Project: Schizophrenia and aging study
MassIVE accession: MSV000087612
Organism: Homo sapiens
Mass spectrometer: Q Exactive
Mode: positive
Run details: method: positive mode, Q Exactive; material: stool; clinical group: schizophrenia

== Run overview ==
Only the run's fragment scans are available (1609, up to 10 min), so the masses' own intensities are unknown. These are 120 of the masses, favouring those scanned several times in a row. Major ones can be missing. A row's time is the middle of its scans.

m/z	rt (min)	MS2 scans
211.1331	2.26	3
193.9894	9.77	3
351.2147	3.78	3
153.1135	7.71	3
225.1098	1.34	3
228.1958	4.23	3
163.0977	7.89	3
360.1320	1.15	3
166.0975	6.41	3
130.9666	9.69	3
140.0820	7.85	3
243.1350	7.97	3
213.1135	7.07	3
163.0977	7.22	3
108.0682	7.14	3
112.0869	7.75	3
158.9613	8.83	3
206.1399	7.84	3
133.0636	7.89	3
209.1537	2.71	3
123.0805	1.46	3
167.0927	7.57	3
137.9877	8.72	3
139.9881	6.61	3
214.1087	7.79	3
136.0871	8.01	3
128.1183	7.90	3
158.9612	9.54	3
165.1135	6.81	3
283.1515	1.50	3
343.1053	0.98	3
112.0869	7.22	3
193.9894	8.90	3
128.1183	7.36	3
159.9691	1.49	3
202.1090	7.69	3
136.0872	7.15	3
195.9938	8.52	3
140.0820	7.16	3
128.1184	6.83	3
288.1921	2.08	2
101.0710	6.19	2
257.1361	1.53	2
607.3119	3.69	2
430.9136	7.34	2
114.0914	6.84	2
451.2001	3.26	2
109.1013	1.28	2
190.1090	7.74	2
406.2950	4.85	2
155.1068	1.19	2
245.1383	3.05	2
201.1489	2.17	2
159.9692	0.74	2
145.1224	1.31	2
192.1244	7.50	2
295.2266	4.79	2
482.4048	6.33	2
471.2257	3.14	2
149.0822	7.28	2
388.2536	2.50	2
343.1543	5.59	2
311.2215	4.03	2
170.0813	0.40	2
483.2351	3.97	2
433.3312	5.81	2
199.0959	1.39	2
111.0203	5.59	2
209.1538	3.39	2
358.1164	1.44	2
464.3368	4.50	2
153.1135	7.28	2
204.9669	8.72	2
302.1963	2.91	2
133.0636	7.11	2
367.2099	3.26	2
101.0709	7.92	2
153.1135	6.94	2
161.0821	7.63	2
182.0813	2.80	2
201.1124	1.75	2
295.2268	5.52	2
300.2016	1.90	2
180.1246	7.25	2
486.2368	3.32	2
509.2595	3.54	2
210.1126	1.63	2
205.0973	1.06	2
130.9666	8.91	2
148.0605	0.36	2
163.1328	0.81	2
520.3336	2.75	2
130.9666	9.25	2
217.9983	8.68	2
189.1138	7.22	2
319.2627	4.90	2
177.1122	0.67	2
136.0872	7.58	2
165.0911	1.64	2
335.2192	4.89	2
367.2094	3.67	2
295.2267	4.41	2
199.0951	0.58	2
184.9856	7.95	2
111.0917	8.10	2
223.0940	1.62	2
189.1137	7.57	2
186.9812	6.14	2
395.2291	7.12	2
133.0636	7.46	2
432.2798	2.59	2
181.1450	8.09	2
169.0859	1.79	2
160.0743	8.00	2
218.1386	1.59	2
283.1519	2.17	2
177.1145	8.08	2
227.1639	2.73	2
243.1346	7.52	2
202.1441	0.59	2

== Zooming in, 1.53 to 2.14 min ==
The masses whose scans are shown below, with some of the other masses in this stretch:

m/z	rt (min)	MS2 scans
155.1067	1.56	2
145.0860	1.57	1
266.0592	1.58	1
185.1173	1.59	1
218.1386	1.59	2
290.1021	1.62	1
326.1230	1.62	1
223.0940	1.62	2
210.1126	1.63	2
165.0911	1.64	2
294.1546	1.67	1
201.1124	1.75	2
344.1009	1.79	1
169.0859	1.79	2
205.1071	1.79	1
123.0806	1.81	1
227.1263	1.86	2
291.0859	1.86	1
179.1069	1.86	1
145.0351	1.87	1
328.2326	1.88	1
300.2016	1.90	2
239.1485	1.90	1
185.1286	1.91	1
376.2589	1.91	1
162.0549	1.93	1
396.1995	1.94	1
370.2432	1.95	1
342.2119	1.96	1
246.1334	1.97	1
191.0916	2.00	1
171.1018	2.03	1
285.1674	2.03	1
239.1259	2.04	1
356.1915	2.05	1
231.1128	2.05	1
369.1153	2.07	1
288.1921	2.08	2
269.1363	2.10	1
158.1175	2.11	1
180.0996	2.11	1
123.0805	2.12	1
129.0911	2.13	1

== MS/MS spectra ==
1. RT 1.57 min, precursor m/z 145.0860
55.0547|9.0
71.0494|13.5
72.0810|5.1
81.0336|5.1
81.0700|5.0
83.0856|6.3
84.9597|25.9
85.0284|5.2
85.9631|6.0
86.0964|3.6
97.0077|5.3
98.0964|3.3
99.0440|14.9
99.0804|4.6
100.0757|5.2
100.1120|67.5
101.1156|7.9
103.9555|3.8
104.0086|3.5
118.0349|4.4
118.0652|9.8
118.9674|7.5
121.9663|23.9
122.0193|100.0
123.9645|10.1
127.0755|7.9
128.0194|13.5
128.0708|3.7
Neutral losses: C2H6O to 99.0440. Assigned product ions: 127.0755 C7H11O2+, 99.0440 C5H7O2+, 85.0284 C4H5O2+, 83.0856 C6H11+, 71.0494 C4H7O+, 55.0547 C4H7+. Ion C7H13O3+, likely [M+H]+ of C7H12O3; structure open. Much of the strong signal is not assigned to this ion.

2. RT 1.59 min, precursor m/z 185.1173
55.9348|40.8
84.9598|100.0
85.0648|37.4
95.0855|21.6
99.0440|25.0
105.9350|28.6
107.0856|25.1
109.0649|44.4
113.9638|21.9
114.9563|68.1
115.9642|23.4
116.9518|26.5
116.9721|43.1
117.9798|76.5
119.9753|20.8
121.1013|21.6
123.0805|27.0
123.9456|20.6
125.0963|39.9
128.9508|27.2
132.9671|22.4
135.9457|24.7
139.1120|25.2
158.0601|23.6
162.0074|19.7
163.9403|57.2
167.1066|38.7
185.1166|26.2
Neutral losses: H2O to 167.1066, CH2O2 to 139.1120, C2H4O2 to 125.0963, CH2O2 + H2O to 121.1013. Composition C10H17O3+; not identified further. A better scan would help confirm this. Much of the strong signal is not assigned to this ion.

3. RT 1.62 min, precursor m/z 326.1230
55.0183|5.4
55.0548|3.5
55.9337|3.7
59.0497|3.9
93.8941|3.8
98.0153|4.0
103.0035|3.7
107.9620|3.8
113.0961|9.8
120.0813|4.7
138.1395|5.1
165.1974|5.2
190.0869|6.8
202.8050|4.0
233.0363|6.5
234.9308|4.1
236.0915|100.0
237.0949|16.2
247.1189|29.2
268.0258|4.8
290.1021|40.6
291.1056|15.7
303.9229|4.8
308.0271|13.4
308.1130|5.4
Neutral losses: 2 H2O to 290.1021. Ion C15H20NO7+, likely [M+H]+ of C15H19NO7; structure open.
Chance of each structure for C15H19NO7 [M+H]+: O=C(O)C(Cc1ccccc1)N=CC1(O)OCC(O)C(O)C1O, p=15%; O=C(O)CCCC(NC(Cc1ccc(O)cc1)C(=O)O)C(=O)O, p=3%; not listed, p=82%

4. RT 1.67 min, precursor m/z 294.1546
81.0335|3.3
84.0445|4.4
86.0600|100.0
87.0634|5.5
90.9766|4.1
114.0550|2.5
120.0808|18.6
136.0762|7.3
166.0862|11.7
Assigned ions: 166.0862 C9H12NO2+, 136.0762 C8H10NO+, 120.0808 C8H10N+, 86.0600 C4H8NO+, 84.0445 C4H6NO+. Ion C12H24NO7+, likely [M+H]+ of C12H23NO7; structure open.

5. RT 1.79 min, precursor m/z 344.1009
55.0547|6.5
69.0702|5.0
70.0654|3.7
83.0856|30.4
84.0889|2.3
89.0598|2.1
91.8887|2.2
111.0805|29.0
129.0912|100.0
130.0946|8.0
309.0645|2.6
By mass alone: 129.0912 C7H13O2+, 111.0805 C7H11O+, 83.0856 C6H11+, 55.0547 C4H7+. Formula candidates: C11H22NO9S+ 0.44; C14H19ClN3O5+ 0.10. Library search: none.

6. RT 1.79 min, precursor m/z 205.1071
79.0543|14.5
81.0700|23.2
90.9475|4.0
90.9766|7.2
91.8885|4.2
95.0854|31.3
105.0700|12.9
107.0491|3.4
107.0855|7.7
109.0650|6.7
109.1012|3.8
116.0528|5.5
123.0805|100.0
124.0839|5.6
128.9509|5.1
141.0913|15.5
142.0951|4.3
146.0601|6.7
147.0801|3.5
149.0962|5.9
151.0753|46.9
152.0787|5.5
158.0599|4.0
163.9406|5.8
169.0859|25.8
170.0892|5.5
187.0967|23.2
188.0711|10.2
Ion C9H17O5+, likely [M+H]+ of C9H16O5; structure open.

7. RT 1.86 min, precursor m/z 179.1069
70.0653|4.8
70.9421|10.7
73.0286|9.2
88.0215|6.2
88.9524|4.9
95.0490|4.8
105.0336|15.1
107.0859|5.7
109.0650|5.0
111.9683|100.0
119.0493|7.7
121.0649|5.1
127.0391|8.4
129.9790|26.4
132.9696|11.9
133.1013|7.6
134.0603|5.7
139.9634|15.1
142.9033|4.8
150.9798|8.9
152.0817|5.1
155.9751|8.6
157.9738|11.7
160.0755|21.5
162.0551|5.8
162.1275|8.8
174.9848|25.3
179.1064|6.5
Best ion formula, uncertain: C11H15O2+. Much of the strong signal is not assigned to this ion.

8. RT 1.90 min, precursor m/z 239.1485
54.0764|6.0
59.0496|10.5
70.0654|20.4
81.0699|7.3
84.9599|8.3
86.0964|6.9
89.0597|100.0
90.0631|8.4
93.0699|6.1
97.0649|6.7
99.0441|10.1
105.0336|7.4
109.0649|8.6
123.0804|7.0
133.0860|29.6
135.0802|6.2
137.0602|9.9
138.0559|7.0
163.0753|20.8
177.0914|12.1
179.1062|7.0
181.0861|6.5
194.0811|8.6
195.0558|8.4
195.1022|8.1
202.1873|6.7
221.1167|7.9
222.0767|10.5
By mass alone: 133.0860 C6H13O3+, 109.0649 C7H9O+, 89.0597 C4H9O2+, 70.0654 C4H8N+, 59.0496 C3H7O+. Possible markers: 133.0860 (polyethylene glycol unit), 89.0597 (polyethylene glycol unit), 70.0654 (proline immonium). No formula scored well. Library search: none.

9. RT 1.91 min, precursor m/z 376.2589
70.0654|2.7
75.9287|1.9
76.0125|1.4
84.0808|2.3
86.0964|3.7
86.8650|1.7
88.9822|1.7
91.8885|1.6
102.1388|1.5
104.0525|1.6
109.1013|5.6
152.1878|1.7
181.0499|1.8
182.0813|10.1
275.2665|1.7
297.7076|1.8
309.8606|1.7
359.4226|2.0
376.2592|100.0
Best ion formula, uncertain: C21H34N3O3+. A better scan would help confirm this.

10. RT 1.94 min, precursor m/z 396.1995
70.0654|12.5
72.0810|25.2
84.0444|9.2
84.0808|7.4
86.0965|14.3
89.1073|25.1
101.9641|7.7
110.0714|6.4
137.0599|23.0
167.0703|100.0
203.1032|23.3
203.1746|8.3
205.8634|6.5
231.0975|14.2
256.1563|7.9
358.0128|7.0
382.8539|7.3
By mass alone: 167.0703 C9H11O3+, 137.0599 C8H9O2+, 89.1073 C4H13N2+, 86.0965 C5H12N+, 72.0810 C4H10N+. No formula scored well. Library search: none.

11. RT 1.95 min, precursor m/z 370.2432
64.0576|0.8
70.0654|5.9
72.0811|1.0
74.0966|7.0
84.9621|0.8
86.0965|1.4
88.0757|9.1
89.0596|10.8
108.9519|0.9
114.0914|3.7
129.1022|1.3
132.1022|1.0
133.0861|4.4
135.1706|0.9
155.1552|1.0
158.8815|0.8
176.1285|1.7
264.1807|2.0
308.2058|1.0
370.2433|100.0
Best ion formula, uncertain: C16H36NO8+. The call may need more than this one scan.

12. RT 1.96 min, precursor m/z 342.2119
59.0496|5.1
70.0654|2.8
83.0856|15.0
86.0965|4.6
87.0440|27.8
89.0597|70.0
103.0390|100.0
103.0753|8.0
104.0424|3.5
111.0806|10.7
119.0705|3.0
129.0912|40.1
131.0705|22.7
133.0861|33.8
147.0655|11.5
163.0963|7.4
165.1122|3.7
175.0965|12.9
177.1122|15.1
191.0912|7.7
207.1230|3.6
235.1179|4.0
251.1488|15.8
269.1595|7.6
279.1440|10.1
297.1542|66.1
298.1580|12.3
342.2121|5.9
Neutral losses: C2H7N to 297.1542, C3H9NO2 to 251.1488. [M+NH4]+ of C14H28O8; a weak lead is CCOC(=O)COCCOCCOCCOCCOCCO or something close to it.
Chance of each structure for C14H28O8 [M+NH4]+: CCOC(=O)COCCOCCOCCOCCOCCO, p=42%; not listed, p=58%

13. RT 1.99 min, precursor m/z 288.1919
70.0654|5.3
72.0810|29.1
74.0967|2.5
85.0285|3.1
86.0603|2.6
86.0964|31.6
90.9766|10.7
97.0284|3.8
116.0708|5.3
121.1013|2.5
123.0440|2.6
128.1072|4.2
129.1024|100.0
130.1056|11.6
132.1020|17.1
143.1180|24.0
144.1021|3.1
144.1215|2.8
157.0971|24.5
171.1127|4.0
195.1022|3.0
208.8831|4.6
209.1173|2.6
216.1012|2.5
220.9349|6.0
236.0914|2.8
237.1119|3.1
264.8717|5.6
Ion C13H26N3O4+, likely [M+H]+ of C13H25N3O4; structure open.
Chance of each structure for C13H25N3O4 [M+H]+: Gly-Val-Leu, CC(C)CC(NC(=O)C(NC(=O)CN)C(C)C)C(=O)O, p=32%; Gly-Val-Ile, CCC(C)C(NC(=O)C(NC(=O)CN)C(C)C)C(=O)O, p=7%; not listed, p=61%

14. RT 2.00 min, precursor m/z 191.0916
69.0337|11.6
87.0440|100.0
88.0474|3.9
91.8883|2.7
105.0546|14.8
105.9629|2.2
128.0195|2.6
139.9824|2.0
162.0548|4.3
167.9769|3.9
Ion C8H15O5+, likely [M+H]+ of C8H14O5; structure open. A better scan would help confirm this.
Chance of each structure for C8H14O5 [M+H]+: 5-ethoxy-3-hydroxy-3-methyl-5-oxopentanoic acid, CCOC(=O)CC(C)(O)CC(=O)O, p=43%; ethyl 4,4,5-trihydroxy-2-methylidenepentanoate, C=C(CC(O)(O)CO)C(=O)OCC, p=3%; not listed, p=54%

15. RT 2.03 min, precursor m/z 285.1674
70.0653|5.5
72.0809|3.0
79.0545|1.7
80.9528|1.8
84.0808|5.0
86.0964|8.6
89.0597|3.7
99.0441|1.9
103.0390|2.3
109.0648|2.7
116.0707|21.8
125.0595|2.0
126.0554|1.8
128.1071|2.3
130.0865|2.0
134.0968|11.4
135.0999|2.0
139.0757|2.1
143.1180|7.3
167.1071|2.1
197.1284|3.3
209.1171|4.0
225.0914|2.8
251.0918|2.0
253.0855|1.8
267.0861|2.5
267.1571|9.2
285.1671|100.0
Neutral losses: H2O to 267.1571. By mass alone: 143.1180 C7H15N2O+, 134.0968 C9H12N+, 86.0964 C5H12N+, 84.0808 C5H10N+, 70.0653 C4H8N+. Possible markers: 86.0964 (leucine or isoleucine immonium), 84.0808 (lysine or pipecolate immonium), 70.0653 (proline immonium). Formula candidates: C11H21N6O3+ 0.43. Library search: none.

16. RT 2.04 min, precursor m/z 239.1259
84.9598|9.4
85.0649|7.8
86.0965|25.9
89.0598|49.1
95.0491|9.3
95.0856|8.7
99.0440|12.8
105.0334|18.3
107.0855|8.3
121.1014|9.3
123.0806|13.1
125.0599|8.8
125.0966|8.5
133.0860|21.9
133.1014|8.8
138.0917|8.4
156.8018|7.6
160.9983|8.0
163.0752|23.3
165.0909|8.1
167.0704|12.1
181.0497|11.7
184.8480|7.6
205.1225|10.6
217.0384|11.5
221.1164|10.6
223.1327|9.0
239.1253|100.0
Neutral losses: H2O to 221.1164. By mass alone: 133.0860 C6H13O3+, 123.0806 C8H11O+, 99.0440 C5H7O2+, 89.0598 C4H9O2+, 86.0965 C5H12N+. Possible markers: 133.0860 (polyethylene glycol unit), 89.0598 (polyethylene glycol unit), 86.0965 (leucine or isoleucine immonium). No formula scored well. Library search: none.

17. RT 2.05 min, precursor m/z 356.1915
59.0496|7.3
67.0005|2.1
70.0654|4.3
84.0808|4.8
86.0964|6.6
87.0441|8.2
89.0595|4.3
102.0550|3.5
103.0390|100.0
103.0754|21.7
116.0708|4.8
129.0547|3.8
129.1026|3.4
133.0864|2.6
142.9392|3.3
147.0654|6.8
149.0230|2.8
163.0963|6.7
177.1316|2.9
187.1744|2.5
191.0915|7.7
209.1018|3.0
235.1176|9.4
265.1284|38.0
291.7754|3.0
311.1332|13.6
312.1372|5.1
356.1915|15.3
Neutral losses: C2H7N to 311.1332, C3H9NO2 to 265.1284. Peaks explained: 311.1332 C12H23O9+, 265.1284 C11H21O7+, 103.0754 C5H11O2+, 103.0390 C4H7O3+. Tentatively CCOC(=O)COCCOCCOCCOCCOCC(=O)O (C14H26O9, [M+NH4]+).
Chance of each structure for C14H26O9 [M+NH4]+: CCOC(=O)COCCOCCOCCOCCOCC(=O)O, p=68%; not listed, p=32%

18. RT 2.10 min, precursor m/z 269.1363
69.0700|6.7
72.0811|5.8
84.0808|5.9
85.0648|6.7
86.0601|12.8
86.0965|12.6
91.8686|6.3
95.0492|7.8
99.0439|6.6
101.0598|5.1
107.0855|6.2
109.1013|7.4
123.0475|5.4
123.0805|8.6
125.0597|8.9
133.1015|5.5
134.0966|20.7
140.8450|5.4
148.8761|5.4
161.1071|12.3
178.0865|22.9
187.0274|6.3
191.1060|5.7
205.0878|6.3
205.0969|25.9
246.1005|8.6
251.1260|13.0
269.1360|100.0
Neutral losses: H2O to 251.1260. By mass alone: 161.1071 C10H13N2+, 134.0966 C9H12N+, 109.1013 C8H13+, 86.0965 C5H12N+, 86.0601 C4H8NO+. Possible markers: 86.0965 (leucine or isoleucine immonium). No formula scored well. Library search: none.

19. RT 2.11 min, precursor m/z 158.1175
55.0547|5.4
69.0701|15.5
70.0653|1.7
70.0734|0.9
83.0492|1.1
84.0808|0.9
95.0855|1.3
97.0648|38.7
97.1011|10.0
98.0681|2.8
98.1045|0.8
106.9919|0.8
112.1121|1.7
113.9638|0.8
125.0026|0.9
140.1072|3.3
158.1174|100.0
Composition C8H16NO2+; not identified further.

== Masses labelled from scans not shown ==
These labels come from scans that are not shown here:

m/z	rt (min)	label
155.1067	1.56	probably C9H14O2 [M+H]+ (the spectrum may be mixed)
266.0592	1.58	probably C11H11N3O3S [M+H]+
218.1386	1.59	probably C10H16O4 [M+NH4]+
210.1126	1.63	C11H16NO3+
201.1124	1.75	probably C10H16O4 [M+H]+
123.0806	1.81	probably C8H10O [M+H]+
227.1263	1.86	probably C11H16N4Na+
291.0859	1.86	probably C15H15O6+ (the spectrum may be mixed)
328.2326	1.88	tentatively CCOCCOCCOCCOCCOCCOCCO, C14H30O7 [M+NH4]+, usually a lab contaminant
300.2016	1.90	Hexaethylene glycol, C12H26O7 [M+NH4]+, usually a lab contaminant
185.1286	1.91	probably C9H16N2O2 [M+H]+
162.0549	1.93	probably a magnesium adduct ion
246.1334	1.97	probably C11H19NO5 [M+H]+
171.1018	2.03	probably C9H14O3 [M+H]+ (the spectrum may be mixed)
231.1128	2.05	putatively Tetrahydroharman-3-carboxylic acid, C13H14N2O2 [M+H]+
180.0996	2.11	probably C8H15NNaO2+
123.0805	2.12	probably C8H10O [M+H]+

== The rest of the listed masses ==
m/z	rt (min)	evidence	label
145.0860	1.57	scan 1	probably C7H12O3 [M+H]+ (the spectrum may be mixed)
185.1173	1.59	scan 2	probably C10H17O3+ (the spectrum may be mixed)
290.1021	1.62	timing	probably [M+H-2H2O]+ of the molecule that gives 326.1230 (C15H19NO7)
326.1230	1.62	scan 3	probably C15H19NO7 [M+H]+
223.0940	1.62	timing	probably [M+Na]+ of the molecule that gives 218.1386 (C10H16O4)
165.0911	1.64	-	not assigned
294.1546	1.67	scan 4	probably C12H23NO7 [M+H]+
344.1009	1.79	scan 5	not assigned
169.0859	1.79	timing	probably [M+H-2H2O]+ of the molecule that gives 205.1071 (C9H16O5)
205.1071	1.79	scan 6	probably C9H16O5 [M+H]+
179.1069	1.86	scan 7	tentatively C11H15O2+ (the spectrum may be mixed)
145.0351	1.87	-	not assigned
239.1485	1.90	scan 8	not assigned
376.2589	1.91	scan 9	tentatively C21H34N3O3+
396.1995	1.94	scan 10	not assigned
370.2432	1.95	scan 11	tentatively C16H36NO8+
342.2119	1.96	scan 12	tentatively CCOC(=O)COCCOCCOCCOCCOCCO or an isomer, C14H28O8 [M+NH4]+, usually a lab contaminant
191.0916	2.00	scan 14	probably C8H14O5 [M+H]+
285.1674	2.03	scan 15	not assigned
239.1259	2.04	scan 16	not assigned
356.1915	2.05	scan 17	tentatively CCOC(=O)COCCOCCOCCOCCOCC(=O)O, C14H26O9 [M+NH4]+, usually a lab contaminant
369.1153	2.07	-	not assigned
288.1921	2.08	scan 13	probably C13H25N3O4 [M+H]+
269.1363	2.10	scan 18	not assigned
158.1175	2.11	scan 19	C8H16NO2+
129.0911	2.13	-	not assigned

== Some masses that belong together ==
- At 1.59 min, 2 masses probably come from one molecule, C10H16O4: 218.1386 [M+NH4]+ and 223.0940 [M+Na]+.
- At 1.62 min, 2 masses probably come from one molecule, C15H19NO7: 326.1230 [M+H]+ and 290.1021 [M+H-2H2O]+.
- At 1.79 min, 2 masses probably come from one molecule, C9H16O5: 205.1071 [M+H]+ and 169.0859 [M+H-2H2O]+.